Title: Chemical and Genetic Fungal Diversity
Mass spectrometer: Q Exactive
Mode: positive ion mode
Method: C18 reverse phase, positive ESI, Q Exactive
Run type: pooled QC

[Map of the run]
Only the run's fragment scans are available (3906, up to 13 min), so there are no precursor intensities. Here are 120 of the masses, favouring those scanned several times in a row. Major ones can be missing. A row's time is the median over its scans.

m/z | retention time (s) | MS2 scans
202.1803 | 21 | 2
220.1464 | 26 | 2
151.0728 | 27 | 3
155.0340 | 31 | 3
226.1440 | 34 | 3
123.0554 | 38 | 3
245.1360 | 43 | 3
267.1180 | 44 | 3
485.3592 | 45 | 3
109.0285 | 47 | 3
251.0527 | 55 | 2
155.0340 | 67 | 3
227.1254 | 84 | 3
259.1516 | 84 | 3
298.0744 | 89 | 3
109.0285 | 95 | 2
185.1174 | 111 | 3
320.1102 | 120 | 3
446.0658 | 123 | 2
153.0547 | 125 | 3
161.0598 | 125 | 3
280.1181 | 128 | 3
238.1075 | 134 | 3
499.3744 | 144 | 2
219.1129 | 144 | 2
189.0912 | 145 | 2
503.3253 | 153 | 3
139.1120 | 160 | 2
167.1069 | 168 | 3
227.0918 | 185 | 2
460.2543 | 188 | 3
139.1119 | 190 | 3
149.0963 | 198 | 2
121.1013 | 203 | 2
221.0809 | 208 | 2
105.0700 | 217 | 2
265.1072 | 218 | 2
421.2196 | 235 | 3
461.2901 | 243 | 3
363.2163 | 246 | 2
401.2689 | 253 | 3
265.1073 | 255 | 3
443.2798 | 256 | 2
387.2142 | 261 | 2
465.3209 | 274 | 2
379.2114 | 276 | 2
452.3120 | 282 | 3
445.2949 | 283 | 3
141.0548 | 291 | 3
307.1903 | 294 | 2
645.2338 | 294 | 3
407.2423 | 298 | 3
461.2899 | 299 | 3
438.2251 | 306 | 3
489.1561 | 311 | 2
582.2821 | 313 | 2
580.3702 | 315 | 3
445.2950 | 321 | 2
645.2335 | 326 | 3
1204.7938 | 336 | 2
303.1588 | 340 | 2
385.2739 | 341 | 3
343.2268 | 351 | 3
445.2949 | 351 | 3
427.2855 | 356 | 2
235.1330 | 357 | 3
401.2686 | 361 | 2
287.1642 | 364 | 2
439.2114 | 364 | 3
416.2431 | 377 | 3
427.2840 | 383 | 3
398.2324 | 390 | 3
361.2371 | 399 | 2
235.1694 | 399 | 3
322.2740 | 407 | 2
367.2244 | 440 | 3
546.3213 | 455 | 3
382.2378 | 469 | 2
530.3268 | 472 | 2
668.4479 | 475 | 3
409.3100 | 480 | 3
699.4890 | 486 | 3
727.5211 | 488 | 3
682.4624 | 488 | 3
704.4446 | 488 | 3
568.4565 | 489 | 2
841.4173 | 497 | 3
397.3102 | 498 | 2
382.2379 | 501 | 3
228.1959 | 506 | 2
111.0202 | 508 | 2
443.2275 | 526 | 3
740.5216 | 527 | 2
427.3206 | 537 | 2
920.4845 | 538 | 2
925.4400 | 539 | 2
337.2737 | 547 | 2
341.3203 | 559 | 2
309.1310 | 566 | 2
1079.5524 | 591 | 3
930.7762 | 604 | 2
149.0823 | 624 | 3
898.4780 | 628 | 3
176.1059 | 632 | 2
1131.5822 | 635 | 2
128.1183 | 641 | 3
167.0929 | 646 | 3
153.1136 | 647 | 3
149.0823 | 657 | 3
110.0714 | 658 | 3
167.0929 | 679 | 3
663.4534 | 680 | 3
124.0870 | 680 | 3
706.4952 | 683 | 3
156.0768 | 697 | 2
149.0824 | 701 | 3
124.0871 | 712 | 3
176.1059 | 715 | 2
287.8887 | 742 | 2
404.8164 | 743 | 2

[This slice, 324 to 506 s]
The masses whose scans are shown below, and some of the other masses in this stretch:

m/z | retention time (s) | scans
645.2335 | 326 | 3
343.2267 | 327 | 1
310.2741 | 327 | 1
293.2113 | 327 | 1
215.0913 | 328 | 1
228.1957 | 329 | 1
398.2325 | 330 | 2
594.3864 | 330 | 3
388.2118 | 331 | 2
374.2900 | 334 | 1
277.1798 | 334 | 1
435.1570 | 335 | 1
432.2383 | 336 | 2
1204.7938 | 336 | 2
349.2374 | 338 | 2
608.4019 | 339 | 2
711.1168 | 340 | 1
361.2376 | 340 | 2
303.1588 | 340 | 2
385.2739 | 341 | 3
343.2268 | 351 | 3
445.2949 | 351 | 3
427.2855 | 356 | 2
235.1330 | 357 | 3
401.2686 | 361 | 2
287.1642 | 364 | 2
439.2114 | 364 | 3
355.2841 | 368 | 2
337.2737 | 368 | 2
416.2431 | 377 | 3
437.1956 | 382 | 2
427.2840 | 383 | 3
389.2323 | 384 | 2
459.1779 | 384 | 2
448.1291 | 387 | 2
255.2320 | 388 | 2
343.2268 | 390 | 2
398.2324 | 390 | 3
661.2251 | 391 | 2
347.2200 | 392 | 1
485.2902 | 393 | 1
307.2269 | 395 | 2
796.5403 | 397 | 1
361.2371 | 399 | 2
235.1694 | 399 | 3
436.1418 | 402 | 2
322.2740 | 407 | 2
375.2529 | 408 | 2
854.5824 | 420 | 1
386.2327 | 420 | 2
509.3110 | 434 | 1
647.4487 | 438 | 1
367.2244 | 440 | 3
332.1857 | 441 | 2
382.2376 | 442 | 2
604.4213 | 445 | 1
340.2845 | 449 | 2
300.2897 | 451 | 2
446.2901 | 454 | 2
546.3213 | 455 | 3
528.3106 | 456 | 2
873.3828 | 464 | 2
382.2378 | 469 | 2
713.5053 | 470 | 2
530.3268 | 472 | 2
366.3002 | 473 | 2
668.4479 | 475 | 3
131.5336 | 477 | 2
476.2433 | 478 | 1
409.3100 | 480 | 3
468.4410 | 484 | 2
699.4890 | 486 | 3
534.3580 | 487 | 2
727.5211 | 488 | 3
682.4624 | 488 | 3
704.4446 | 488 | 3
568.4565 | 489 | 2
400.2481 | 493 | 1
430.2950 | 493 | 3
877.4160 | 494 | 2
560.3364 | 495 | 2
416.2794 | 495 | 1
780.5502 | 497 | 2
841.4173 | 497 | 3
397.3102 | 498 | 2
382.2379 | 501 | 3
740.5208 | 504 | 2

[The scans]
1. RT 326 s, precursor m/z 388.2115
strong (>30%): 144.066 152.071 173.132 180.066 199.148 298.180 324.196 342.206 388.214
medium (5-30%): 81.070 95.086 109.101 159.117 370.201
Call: Composition C22H30NO5+; not identified further.
Peak formulas, by exact mass: m/z 388.214 precursor | m/z 370.201 C22H28NO4+ loss of H2O | m/z 342.206 C21H28NO3+ loss of CH2O2 | m/z 324.196 C21H26NO2+ loss of CH2O2 + H2O | m/z 298.180 C19H24NO2+ loss of C3H6O3 | m/z 199.148 C15H19+ loss of C7H11NO5 | m/z 180.066 C9H10NO3+ | m/z 173.132 C13H17+ | m/z 159.117 C12H15+ | m/z 152.071 C8H10NO2+ | m/z 144.066 C6H10NO3+ | m/z 109.101 C8H13+ | m/z 95.086 C7H11+ | m/z 81.070 C6H9+

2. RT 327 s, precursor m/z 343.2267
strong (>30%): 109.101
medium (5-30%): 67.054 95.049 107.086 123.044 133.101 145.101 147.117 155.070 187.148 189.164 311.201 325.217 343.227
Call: Composition C22H31O3+; not identified further. Likely class: Prenol lipids.
Peak formulas, by exact mass: m/z 343.227 precursor | m/z 325.217 C22H29O2+ loss of H2O | m/z 311.201 C21H27O2+ loss of CH4O | m/z 189.164 C14H21+ loss of C8H10O3 | m/z 187.148 C14H19+ loss of C8H12O3 | m/z 155.070 C8H11O3+ loss of C14H20 | m/z 147.117 C11H15+ loss of C11H16O3 | m/z 145.101 C11H13+ loss of C11H18O3 | m/z 133.101 C10H13+ | m/z 123.044 C7H7O2+ | m/z 109.101 C8H13+ | m/z 107.086 C8H11+ | m/z 95.049 C6H7O+ | m/z 67.054 C5H7+

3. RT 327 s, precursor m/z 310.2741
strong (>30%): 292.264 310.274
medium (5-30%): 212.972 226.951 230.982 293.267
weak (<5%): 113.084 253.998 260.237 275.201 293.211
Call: Composition C19H36NO2+; not identified further.
Peak formulas, by exact mass: m/z 310.274 precursor | m/z 292.264 C19H34NO+ loss of H2O

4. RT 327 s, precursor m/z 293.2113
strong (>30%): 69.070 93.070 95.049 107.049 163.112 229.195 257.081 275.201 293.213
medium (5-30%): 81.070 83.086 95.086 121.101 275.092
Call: Composition C18H29O3+; not identified further.
Peak formulas, by exact mass: m/z 293.213 precursor | m/z 275.201 C18H27O2+ loss of H2O | m/z 229.195 C17H25+ loss of CH2O2 + H2O | m/z 163.112 C11H15O+ loss of C7H14O2 | m/z 121.101 C9H13+ loss of C9H16O3 | m/z 107.049 C7H7O+ loss of C11H22O2 | m/z 95.086 C7H11+ loss of C11H18O3 | m/z 95.049 C6H7O+ loss of C12H22O2 | m/z 93.070 C7H9+ | m/z 83.086 C6H11+ | m/z 81.070 C6H9+ | m/z 69.070 C5H9+

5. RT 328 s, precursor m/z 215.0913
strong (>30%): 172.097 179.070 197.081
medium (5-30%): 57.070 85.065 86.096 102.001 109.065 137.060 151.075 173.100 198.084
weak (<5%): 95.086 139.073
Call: Likely formula C10H14O5 ([M+H]+, ion C10H15O5+).
Peak formulas, by exact mass: m/z 197.081 C10H13O4+ loss of H2O | m/z 179.070 C10H11O3+ loss of 2 H2O | m/z 151.075 C9H11O2+ loss of CH2O2 + H2O | m/z 137.060 C8H9O2+ loss of C2H6O3 | m/z 109.065 C7H9O+ loss of C3H6O4 | m/z 95.086 C7H11+ loss of C3H4O5 | m/z 85.065 C5H9O+ loss of C5H6O4 | m/z 57.070 C4H9+ loss of C6H6O5

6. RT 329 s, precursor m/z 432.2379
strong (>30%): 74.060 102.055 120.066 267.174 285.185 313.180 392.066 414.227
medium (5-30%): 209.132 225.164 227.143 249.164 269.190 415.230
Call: Likely formula C24H33NO6 ([M+H]+, ion C24H34NO6+).
Peak formulas, by exact mass: m/z 414.227 C24H32NO5+ loss of H2O | m/z 313.180 C20H25O3+ loss of C4H9NO3 | m/z 285.185 C19H25O2+ loss of C5H9NO4 | m/z 269.190 C19H25O+ loss of C5H9NO5 | m/z 267.174 C19H23O+ loss of C5H11NO5 | m/z 249.164 C19H21+ loss of C5H13NO6 | m/z 227.143 C16H19O+ | m/z 225.164 C17H21+ | m/z 209.132 C16H17+ | m/z 120.066 C4H10NO3+ | m/z 102.055 C4H8NO2+ | m/z 74.060 C3H8NO+

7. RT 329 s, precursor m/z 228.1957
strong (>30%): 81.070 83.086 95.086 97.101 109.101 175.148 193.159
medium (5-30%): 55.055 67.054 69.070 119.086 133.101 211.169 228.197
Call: Composition C13H26NO2+; not identified further. Likely class: Fatty Acyls.
Peak formulas, by exact mass: m/z 228.197 precursor | m/z 211.169 C13H23O2+ loss of NH3 | m/z 193.159 C13H21O+ loss of H2O + NH3 | m/z 175.148 C13H19+ loss of 2 H2O + NH3 | m/z 133.101 C10H13+ | m/z 119.086 C9H11+ | m/z 109.101 C8H13+ loss of C5H13NO2 | m/z 97.101 C7H13+ loss of C6H13NO2 | m/z 95.086 C7H11+ loss of C6H15NO2 | m/z 83.086 C6H11+ loss of C7H15NO2 | m/z 81.070 C6H9+ loss of C7H17NO2 | m/z 69.070 C5H9+ loss of C8H17NO2 | m/z 67.054 C5H7+ loss of C8H19NO2 | m/z 55.055 C4H7+ loss of C9H19NO2

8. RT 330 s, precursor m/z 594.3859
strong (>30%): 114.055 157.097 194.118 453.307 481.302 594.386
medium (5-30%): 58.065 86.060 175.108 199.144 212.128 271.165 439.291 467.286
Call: Composition C30H52N5O7+; not identified further. Likely class: Peptidomimetics.
Peak formulas, by exact mass: m/z 594.386 precursor | m/z 481.302 C24H41N4O6+ loss of C6H11NO | m/z 467.286 C23H39N4O6+ loss of C7H13NO | m/z 453.307 C23H41N4O5+ loss of C7H11NO2 | m/z 439.291 C22H39N4O5+ loss of C8H13NO2 | m/z 271.165 C13H23N2O4+ | m/z 212.128 C11H18NO3+ | m/z 199.144 C10H19N2O2+ | m/z 194.118 C11H16NO2+ | m/z 175.108 C7H15N2O3+ | m/z 157.097 C7H13N2O2+ | m/z 114.055 C5H8NO2+ | m/z 86.060 C4H8NO+ | m/z 58.065 C3H8N+

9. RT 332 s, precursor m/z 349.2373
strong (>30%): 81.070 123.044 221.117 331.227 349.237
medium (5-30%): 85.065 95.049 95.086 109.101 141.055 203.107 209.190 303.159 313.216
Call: Likely formula C21H32O4 ([M+H]+, ion C21H33O4+). Likely class: Prenol lipids.
Peak formulas, by exact mass: m/z 349.237 precursor | m/z 331.227 C21H31O3+ loss of H2O | m/z 313.216 C21H29O2+ loss of 2 H2O | m/z 221.117 C13H17O3+ loss of C8H16O | m/z 209.190 C14H25O+ loss of C7H8O3 | m/z 203.107 C13H15O2+ loss of C8H18O2 | m/z 141.055 C7H9O3+ | m/z 123.044 C7H7O2+ | m/z 109.101 C8H13+ | m/z 95.086 C7H11+ | m/z 95.049 C6H7O+ | m/z 85.065 C5H9O+ | m/z 81.070 C6H9+

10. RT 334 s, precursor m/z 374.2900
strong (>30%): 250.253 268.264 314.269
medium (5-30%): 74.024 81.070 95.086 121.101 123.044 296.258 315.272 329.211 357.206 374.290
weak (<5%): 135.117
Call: Likely formula C20H39NO5 ([M+H]+, ion C20H40NO5+). Likely class: Carboxylic acids and derivatives.
Possible structures for C20H39NO5 [M+H]+ (probability): CCCCCCCCCCCCCC(CC(O)C(N)C(=O)O)OC(C)=O (in silico) (12%) | not listed (88%)
Peak formulas, by exact mass: m/z 374.290 precursor | m/z 314.269 C18H36NO3+ loss of C2H4O2 | m/z 296.258 C18H34NO2+ loss of C2H6O3 | m/z 268.264 C17H34NO+ loss of C3H6O4 | m/z 250.253 C17H32N+ loss of C3H8O5 | m/z 135.117 C10H15+ | m/z 123.044 C7H7O2+ | m/z 121.101 C9H13+ | m/z 95.086 C7H11+ | m/z 81.070 C6H9+ | m/z 74.024 C2H4NO2+

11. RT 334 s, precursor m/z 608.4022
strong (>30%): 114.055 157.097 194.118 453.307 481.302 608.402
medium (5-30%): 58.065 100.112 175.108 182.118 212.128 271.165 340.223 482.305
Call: Likely formula C31H53N5O7 ([M+H]+, ion C31H54N5O7+). Likely class: Peptidomimetics.
Possible structures for C31H53N5O7 [M+H]+ (probability): CCC(C)C1NC(=O)C2CCCN2C(=O)C(C(C)CC)OC(=O)CCNC(=O)C(C)N(C)C(=O)C(C(C)CC)N(C)C1=O (7%) | CCC(C)C1N=C(O)C2CCCN2C(=O)C(CC(C)C)OC(=O)CCN=C(O)C(C)N(C)C(=O)C(C(C)CC)N(C)C1=O (6%) | not listed (87%)
Peak formulas, by exact mass: m/z 608.402 precursor | m/z 481.302 C24H41N4O6+ loss of C7H13NO | m/z 453.307 C23H41N4O5+ loss of C8H13NO2 | m/z 340.223 C17H30N3O4+ | m/z 271.165 C13H23N2O4+ | m/z 212.128 C11H18NO3+ | m/z 194.118 C11H16NO2+ | m/z 182.118 C10H16NO2+ | m/z 175.108 C7H15N2O3+ | m/z 157.097 C7H13N2O2+ | m/z 114.055 C5H8NO2+ | m/z 100.112 C6H14N+ | m/z 58.065 C3H8N+

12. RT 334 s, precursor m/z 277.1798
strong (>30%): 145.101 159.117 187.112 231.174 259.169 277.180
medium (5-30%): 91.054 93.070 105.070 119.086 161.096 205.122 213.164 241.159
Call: Composition C17H25O3+; not identified further.
Peak formulas, by exact mass: m/z 277.180 precursor | m/z 259.169 C17H23O2+ loss of H2O | m/z 241.159 C17H21O+ loss of 2 H2O | m/z 231.174 C16H23O+ loss of CH2O2 | m/z 213.164 C16H21+ loss of CH2O2 + H2O | m/z 205.122 C13H17O2+ loss of C4H8O | m/z 187.112 C13H15O+ loss of C4H10O2 | m/z 161.096 C11H13O+ loss of C6H12O2 | m/z 159.117 C12H15+ loss of C5H10O3 | m/z 145.101 C11H13+ loss of C6H12O3 | m/z 119.086 C9H11+ loss of C8H14O3 | m/z 105.070 C8H9+ loss of C9H16O3 | m/z 93.070 C7H9+ loss of C10H16O3 | m/z 91.054 C7H7+ loss of C10H18O3

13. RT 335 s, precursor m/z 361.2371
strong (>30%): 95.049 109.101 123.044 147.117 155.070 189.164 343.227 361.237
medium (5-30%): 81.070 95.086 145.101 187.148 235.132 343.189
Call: Composition C22H33O4+; not identified further. Likely class: Prenol lipids.
Peak formulas, by exact mass: m/z 361.237 precursor | m/z 343.227 C22H31O3+ loss of H2O | m/z 189.164 C14H21+ loss of C8H12O4 | m/z 187.148 C14H19+ loss of C8H14O4 | m/z 155.070 C8H11O3+ | m/z 147.117 C11H15+ | m/z 145.101 C11H13+ | m/z 123.044 C7H7O2+ | m/z 109.101 C8H13+ | m/z 95.086 C7H11+ | m/z 95.049 C6H7O+ | m/z 81.070 C6H9+

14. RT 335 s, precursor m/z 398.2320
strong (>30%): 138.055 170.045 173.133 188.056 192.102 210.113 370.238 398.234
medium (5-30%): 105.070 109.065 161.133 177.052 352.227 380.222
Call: Composition C24H32NO4+; not identified further.
Peak formulas, by exact mass: m/z 398.234 precursor | m/z 380.222 C24H30NO3+ loss of H2O | m/z 370.238 C23H32NO3+ loss of CO | m/z 352.227 C23H30NO2+ loss of CH2O2 | m/z 210.113 C11H16NO3+ loss of C13H16O | m/z 192.102 C11H14NO2+ | m/z 173.133 C13H17+ | m/z 170.045 C7H8NO4+ | m/z 161.133 C12H17+ | m/z 138.055 C7H8NO2+ | m/z 109.065 C7H9O+ | m/z 105.070 C8H9+

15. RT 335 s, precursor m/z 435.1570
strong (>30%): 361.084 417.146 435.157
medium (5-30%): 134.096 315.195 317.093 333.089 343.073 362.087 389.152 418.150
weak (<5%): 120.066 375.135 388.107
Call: Likely formula C23H27ClO6 ([M+H]+, ion C23H28ClO6+).
Possible structures for C23H27ClO6 [M+H]+ (probability): chaetomugilin D, CCC(C)C=CC1=CC2=C(Cl)C(=O)C3(C)OC4(O)C(C)C(C)OC(=O)C4C3C2=CO1 (8%) | CCC(C)C=CC1=CC2=C(Cl)C(=O)C3OC4(O)C(C)C(C)OC(=O)C4(C)C3C2=CO1 (3%) | not listed (89%)
Peak formulas, by exact mass: m/z 435.157 precursor | m/z 417.146 C23H26ClO5+ loss of H2O | m/z 389.152 C22H26ClO4+ loss of CH2O2 | m/z 361.084 C19H18ClO5+ loss of C4H10O | m/z 333.089 C18H18ClO4+ loss of C5H10O2 | m/z 317.093 C18H18ClO3+ loss of C5H10O3 | m/z 315.195 C20H27O3+ loss of C3HClO3

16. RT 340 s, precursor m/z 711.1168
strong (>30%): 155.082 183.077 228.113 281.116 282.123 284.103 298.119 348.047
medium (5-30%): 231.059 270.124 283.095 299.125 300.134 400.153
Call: Composition C21H29N8O16P2+; not identified further.
Peak formulas, by exact mass: m/z 183.077 C8H11N2O3+ | m/z 155.082 C7H11N2O2+

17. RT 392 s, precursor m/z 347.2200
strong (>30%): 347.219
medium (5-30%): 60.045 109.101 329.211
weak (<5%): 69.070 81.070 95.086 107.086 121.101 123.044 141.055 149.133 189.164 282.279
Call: Low-mass fragments fit 149.133 C11H17+, 141.055 C7H9O3+, 123.044 C7H7O2+, 121.101 C9H13+, 109.101 C8H13+, 107.086 C8H11+, 95.086 C7H11+, 81.070 C6H9+, 69.070 C5H9+, 60.045 C2H6NO+. Formula: undetermined. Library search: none.

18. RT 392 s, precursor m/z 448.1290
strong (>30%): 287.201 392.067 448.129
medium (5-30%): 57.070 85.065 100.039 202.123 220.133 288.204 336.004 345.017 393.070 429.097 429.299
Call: Mass differences fit C4H8 to 392.067. Low-mass fragments fit 100.039 C4H6NO2+, 85.065 C5H9O+, 57.070 C4H9+. Formula: undetermined. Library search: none.

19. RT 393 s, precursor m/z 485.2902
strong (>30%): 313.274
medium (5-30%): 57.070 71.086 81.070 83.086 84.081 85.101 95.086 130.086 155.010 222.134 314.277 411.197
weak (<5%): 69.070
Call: Low-mass fragments fit 130.086 C6H12NO2+, 95.086 C7H11+, 85.101 C6H13+, 84.081 C5H10N+, 83.086 C6H11+, 81.070 C6H9+, 71.086 C5H11+, 57.070 C4H9+. Possible markers: 84.081 (lysine or pipecolate immonium). Formula: undetermined. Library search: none.

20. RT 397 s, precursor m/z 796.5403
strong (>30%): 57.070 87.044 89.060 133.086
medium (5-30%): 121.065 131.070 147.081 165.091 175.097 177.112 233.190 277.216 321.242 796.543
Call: Likely formula C40H74O14 ([M+NH4]+, ion C40H78NO14+). Likely class: Benzene and substituted derivatives.
Possible structures for C40H74O14 [M+NH4]+ (probability): Triton X-100.13, CC(C)(C)CC(C)(C)c1ccc(OCCOCCOCCOCCOCCOCCOCCOCCOCCOCCOCCOCCOCCO)cc1 (48%) | CCCCCCCCc1ccc(OCCOCCOCCOCCOCCOCCOCCOCCOCCOCCOCCOCCOCCO)cc1 (15%) | not listed (37%)
Peak formulas, by exact mass: m/z 796.543 precursor | m/z 321.242 C20H33O3+ | m/z 277.216 C18H29O2+ | m/z 233.190 C16H25O+ | m/z 177.112 C8H17O4+ | m/z 175.097 C8H15O4+ | m/z 165.091 C10H13O2+ | m/z 147.081 C10H11O+ | m/z 133.086 C6H13O3+ | m/z 131.070 C6H11O3+ | m/z 121.065 C8H9O+ | m/z 89.060 C4H9O2+ | m/z 87.044 C4H7O2+ | m/z 57.070 C4H9+

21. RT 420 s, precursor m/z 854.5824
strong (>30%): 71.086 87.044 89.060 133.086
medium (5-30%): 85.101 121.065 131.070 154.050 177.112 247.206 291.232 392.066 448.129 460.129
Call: Composition C43H84NO15+; not identified further.
Peak formulas, by exact mass: m/z 460.129 C15H26NO15+ | m/z 448.129 C14H26NO15+ | m/z 392.066 C10H18NO15+ | m/z 291.232 C19H31O2+ | m/z 247.206 C17H27O+ | m/z 177.112 C8H17O4+ | m/z 154.050 C7H8NO3+ | m/z 133.086 C6H13O3+ | m/z 131.070 C6H11O3+ | m/z 121.065 C8H9O+ | m/z 89.060 C4H9O2+ | m/z 87.044 C4H7O2+ | m/z 85.101 C6H13+ | m/z 71.086 C5H11+

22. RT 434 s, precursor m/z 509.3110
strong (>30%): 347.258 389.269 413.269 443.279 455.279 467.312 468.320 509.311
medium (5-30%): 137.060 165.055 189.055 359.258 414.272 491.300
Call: Composition C28H45O8+; not identified further.
Peak formulas, by exact mass: m/z 509.311 precursor | m/z 491.300 C28H43O7+ loss of H2O | m/z 455.279 C28H39O5+ loss of 3 H2O | m/z 443.279 C27H39O5+ | m/z 413.269 C26H37O4+ | m/z 389.269 C24H37O4+ loss of C4H8O4 | m/z 359.258 C23H35O3+ loss of C5H10O5 | m/z 347.258 C22H35O3+ loss of C6H10O5 | m/z 189.055 C11H9O3+ | m/z 165.055 C9H9O3+ | m/z 137.060 C8H9O2+

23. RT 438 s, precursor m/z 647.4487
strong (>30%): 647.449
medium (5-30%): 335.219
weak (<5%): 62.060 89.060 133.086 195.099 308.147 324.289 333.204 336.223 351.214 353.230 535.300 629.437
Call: Composition C36H64NaO8+; not identified further.
Peak formulas, by exact mass: m/z 647.449 precursor | m/z 629.437 C36H62NaO7+ loss of H2O | m/z 353.230 C18H34NaO5+ | m/z 351.214 C18H32NaO5+ | m/z 335.219 C18H32NaO4+ | m/z 333.204 C18H30NaO4+ | m/z 195.099 C9H16NaO3+

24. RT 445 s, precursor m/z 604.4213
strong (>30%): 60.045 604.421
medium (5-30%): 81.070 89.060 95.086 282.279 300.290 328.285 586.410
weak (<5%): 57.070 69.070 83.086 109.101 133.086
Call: Tentative composition C35H58NO7+.
Peak formulas, by exact mass: m/z 604.421 precursor | m/z 586.410 C35H56NO6+ loss of H2O | m/z 328.285 C19H38NO3+ | m/z 300.290 C18H38NO2+ | m/z 282.279 C18H36NO+ | m/z 109.101 C8H13+ | m/z 95.086 C7H11+ | m/z 83.086 C6H11+ | m/z 81.070 C6H9+ | m/z 69.070 C5H9+ | m/z 60.045 C2H6NO+ | m/z 57.070 C4H9+

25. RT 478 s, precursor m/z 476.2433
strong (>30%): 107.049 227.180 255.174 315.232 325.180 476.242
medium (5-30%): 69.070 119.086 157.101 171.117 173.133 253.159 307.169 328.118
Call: Composition C29H34NO5+; not identified further.
Possible structures for C29H33NO5 [M+H]+ (probability): Xenoacremone B, C=CC1C=CC2C3CC(C)CC(C)C3C3Oc4ccc(cc4)CC4(O)NC(=O)C5(OC45)C(=O)C1C23 (28%) | not listed (72%)
Peak formulas, by exact mass: m/z 476.242 precursor | m/z 328.118 C18H18NO5+ loss of C11H16 | m/z 325.180 C21H25O3+ loss of C8H9NO2 | m/z 307.169 C21H23O2+ loss of C8H11NO3 | m/z 255.174 C18H23O+ | m/z 253.159 C18H21O+ | m/z 227.180 C17H23+ | m/z 173.133 C13H17+ | m/z 171.117 C13H15+ | m/z 157.101 C12H13+ | m/z 119.086 C9H11+ | m/z 107.049 C7H7O+ | m/z 69.070 C5H9+

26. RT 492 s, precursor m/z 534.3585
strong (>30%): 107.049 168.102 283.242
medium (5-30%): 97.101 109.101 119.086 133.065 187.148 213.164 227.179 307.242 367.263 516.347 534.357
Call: The ion is best explained as C34H48NO4+.
Peak formulas, by exact mass: m/z 534.357 precursor | m/z 516.347 C34H46NO3+ loss of H2O | m/z 367.263 C25H35O2+ loss of C9H13NO2 | m/z 307.242 C23H31+ | m/z 283.242 C21H31+ | m/z 227.179 C17H23+ | m/z 213.164 C16H21+ | m/z 187.148 C14H19+ | m/z 168.102 C9H14NO2+ | m/z 133.065 C9H9O+ | m/z 119.086 C9H11+ | m/z 109.101 C8H13+ | m/z 107.049 C7H7O+ | m/z 97.101 C7H13+

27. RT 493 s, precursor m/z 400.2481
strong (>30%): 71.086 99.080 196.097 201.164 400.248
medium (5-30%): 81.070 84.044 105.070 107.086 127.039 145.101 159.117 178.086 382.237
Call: Formula C24H33NO4, ion [M+H]+. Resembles Altersetin (CC=CC=CC1C=CC2CC(C)CCC2C1(C)C(O)=C1C(=O)C(C(C)O)N=C1O) but not peak for peak; possibly an isomer. Ambiguous: CC=CC=CC1C=CC2CC(C)CCC2C1(C)C(=O)c1c(O)[nH]c(C(C)O)c1O fits too. (Pyrrolines).
Peak formulas, by exact mass: m/z 400.248 precursor | m/z 382.237 C24H32NO3+ loss of H2O | m/z 201.164 C15H21+ loss of C9H13NO4 | m/z 196.097 C10H14NO3+ | m/z 178.086 C10H12NO2+ | m/z 159.117 C12H15+ | m/z 145.101 C11H13+ | m/z 107.086 C8H11+ | m/z 105.070 C8H9+ | m/z 84.044 C4H6NO+ | m/z 81.070 C6H9+

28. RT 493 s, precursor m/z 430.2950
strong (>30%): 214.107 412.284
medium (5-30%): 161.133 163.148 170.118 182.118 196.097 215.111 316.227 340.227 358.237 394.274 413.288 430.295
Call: Level 2: C26H39NO4 | [M+H]+ | CCC(C)c1c(O)c(C(=O)C2C3C(C)CC(C)CC3C=CC2C2(C)OC2C)c(O)n1C A positional isomer or stereoisomer could give the same spectrum.
Peak formulas, by exact mass: m/z 430.295 precursor | m/z 412.284 C26H38NO3+ loss of H2O | m/z 394.274 C26H36NO2+ loss of 2 H2O | m/z 358.237 C22H32NO3+ (*C1C=CC2CC(C)CC(C)C2C1C(=O)c1c(O)c(C(C)CC)n(C)c1O) | m/z 340.227 C22H30NO2+ loss of C4H10O2 | m/z 316.227 C20H30NO2+ loss of C6H10O2 | m/z 214.107 C10H16NO4+ | m/z 196.097 C10H14NO3+ (*C(=O)c1c(O)c(C(C)CC)n(C)c1O) | m/z 182.118 C10H16NO2+ | m/z 170.118 C9H16NO2+ (*c1c(O)c(C(C)CC)n(C)c1O) | m/z 163.148 C12H19+ | m/z 161.133 C12H17+

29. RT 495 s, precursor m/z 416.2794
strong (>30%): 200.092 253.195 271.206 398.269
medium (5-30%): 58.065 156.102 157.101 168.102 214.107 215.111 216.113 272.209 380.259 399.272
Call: Likely formula C25H37NO4 ([M+H]+, ion C25H38NO4+).
Possible structures for C25H37NO4 [M+H]+ (probability): CC1CC(C)C2C(C=CC(C3(C)OC3C)C2C(=O)C2=C(O)C(C(C)C)N(C)C2=O)C1 (35%) | not listed (65%)
Peak formulas, by exact mass: m/z 398.269 C25H36NO3+ loss of H2O | m/z 380.259 C25H34NO2+ loss of 2 H2O | m/z 271.206 C19H27O+ loss of C6H11NO3 | m/z 253.195 C19H25+ loss of C6H13NO4 | m/z 214.107 C10H16NO4+ | m/z 200.092 C9H14NO4+ | m/z 168.102 C9H14NO2+ | m/z 157.101 C12H13+ | m/z 156.102 C8H14NO2+ | m/z 58.065 C3H8N+

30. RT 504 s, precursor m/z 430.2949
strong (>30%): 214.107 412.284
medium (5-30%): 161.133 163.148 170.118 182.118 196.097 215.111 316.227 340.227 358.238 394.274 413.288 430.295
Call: Level 2: C26H39NO4 | [M+H]+ | CCC(C)c1c(O)c(C(=O)C2C3C(C)CC(C)CC3C=CC2C2(C)OC2C)c(O)n1C A positional isomer or stereoisomer could give the same spectrum.
Peak formulas, by exact mass: m/z 430.295 precursor | m/z 412.284 C26H38NO3+ loss of H2O | m/z 394.274 C26H36NO2+ loss of 2 H2O | m/z 358.238 C22H32NO3+ (*C1C=CC2CC(C)CC(C)C2C1C(=O)c1c(O)c(C(C)CC)n(C)c1O) | m/z 340.227 C22H30NO2+ loss of C4H10O2 | m/z 316.227 C20H30NO2+ loss of C6H10O2 | m/z 214.107 C10H16NO4+ | m/z 196.097 C10H14NO3+ (*C(=O)c1c(O)c(C(C)CC)n(C)c1O) | m/z 182.118 C10H16NO2+ | m/z 170.118 C9H16NO2+ (*c1c(O)c(C(C)CC)n(C)c1O) | m/z 163.148 C12H19+ | m/z 161.133 C12H17+

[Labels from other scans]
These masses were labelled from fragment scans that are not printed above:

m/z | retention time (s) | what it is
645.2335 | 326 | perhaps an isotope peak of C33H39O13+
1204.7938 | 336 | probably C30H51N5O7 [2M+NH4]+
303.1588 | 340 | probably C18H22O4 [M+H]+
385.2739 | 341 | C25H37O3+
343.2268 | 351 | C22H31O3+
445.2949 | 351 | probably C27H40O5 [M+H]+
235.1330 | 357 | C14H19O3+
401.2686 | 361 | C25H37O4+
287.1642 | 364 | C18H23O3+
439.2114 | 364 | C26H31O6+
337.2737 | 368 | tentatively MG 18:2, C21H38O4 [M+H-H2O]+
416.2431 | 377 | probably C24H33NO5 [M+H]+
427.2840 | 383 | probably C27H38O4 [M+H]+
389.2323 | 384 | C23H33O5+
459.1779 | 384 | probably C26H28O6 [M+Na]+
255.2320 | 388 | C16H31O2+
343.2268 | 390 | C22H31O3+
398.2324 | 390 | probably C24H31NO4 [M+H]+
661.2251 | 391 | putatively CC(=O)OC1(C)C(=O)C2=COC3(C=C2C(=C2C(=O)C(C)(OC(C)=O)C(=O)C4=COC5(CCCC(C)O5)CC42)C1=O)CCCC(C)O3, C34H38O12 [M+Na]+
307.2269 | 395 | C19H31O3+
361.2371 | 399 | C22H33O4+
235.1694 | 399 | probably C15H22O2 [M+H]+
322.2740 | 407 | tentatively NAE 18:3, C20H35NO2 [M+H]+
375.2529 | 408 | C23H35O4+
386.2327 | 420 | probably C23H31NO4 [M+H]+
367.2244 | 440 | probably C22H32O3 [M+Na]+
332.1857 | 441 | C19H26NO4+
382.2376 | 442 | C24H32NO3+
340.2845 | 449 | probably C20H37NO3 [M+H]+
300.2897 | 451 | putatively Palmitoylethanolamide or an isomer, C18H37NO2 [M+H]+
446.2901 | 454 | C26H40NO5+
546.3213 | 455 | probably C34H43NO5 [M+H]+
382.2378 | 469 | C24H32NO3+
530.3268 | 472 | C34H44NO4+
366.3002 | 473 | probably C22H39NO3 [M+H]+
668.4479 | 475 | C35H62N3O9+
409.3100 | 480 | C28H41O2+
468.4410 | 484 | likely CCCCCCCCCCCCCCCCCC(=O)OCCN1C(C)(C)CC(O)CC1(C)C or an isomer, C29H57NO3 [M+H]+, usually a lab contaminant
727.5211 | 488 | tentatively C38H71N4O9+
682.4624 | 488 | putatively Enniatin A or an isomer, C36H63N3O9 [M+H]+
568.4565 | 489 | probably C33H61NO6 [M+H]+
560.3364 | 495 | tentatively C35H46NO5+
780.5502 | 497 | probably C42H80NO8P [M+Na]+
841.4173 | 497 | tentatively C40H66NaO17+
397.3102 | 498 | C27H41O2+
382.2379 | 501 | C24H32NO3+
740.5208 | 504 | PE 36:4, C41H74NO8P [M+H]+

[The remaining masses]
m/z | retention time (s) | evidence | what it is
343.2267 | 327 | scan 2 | C22H31O3+
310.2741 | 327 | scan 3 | C19H36NO2+
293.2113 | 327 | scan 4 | C18H29O3+
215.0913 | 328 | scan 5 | probably C10H14O5 [M+H]+
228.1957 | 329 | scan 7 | C13H26NO2+
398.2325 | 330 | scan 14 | C24H32NO4+
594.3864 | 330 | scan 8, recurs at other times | C30H52N5O7+ (perhaps background, or a peak's tail)
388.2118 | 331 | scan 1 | C22H30NO5+
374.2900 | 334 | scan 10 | probably C20H39NO5 [M+H]+
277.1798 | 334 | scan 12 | C17H25O3+
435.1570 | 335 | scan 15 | probably C23H27ClO6 [M+H]+
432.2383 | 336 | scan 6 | probably C24H33NO6 [M+H]+
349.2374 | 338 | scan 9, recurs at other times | probably C21H32O4 [M+H]+ (perhaps background, or a peak's tail)
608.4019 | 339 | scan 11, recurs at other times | probably C31H53N5O7 [M+H]+ (perhaps background, or a peak's tail)
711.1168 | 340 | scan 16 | C21H29N8O16P2+
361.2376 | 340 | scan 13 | C22H33O4+
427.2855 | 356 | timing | probably [M+H-H2O]+ of the molecule that gives 445.2949 (C27H40O5)
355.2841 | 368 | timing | probably [M+H]+ of the molecule that gives 337.2737 (tentatively MG 18:2)
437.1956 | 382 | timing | probably [M+H]+ of the molecule that gives 459.1779 (C26H28O6)
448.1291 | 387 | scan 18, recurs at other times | unlabelled (perhaps background, or a peak's tail)
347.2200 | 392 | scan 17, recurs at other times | unlabelled (perhaps background, or a peak's tail)
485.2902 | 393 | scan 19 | unlabelled
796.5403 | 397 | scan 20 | probably C40H74O14 [M+NH4]+
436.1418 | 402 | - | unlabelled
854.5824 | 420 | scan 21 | C43H84NO15+
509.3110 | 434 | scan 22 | C28H45O8+
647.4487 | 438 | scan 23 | C36H64NaO8+
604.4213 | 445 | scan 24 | tentatively C35H58NO7+
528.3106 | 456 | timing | probably [M+H-H2O]+ of the molecule that gives 546.3213 (C34H43NO5)
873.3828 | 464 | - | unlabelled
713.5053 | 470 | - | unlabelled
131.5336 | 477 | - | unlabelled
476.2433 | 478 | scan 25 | C29H34NO5+
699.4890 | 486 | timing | probably [M+NH4]+ of the molecule that gives 682.4624 (putatively Enniatin A or an isomer)
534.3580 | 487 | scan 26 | C34H48NO4+
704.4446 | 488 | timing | probably [M+Na]+ of the molecule that gives 682.4624 (putatively Enniatin A or an isomer)
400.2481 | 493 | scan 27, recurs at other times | tentatively Altersetin or an isomer, C24H33NO4 [M+H]+ (perhaps background, or a peak's tail)
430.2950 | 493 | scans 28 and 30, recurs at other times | putatively CCC(C)c1c(O)c(C(=O)C2C3C(C)CC(C)CC3C=CC2C2(C)OC2C)c(O)n1C, C26H39NO4 [M+H]+ (perhaps background, or a peak's tail)
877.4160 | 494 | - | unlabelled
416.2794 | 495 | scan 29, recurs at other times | probably C25H37NO4 [M+H]+ (perhaps background, or a peak's tail)

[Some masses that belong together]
- At 351 s, 2 masses probably come from one molecule, C27H40O5: 445.2949 [M+H]+ and 427.2855 [M+H-H2O]+.
- At 368 s, 2 masses probably come from one molecule, tentatively MG 18:2 (C21H38O4): 337.2737 [M+H-H2O]+ and 355.2841 [M+H]+.
- At 384 s, 2 masses probably come from one molecule, C26H28O6: 459.1779 [M+Na]+ and 437.1956 [M+H]+.
- At 455 s, 2 masses probably come from one molecule, C34H43NO5: 546.3213 [M+H]+ and 528.3106 [M+H-H2O]+.
- At 488 s, 3 masses probably come from one molecule, putatively Enniatin A or an isomer (C36H63N3O9): 682.4624 [M+H]+, 704.4446 [M+Na]+ and 699.4890 [M+NH4]+.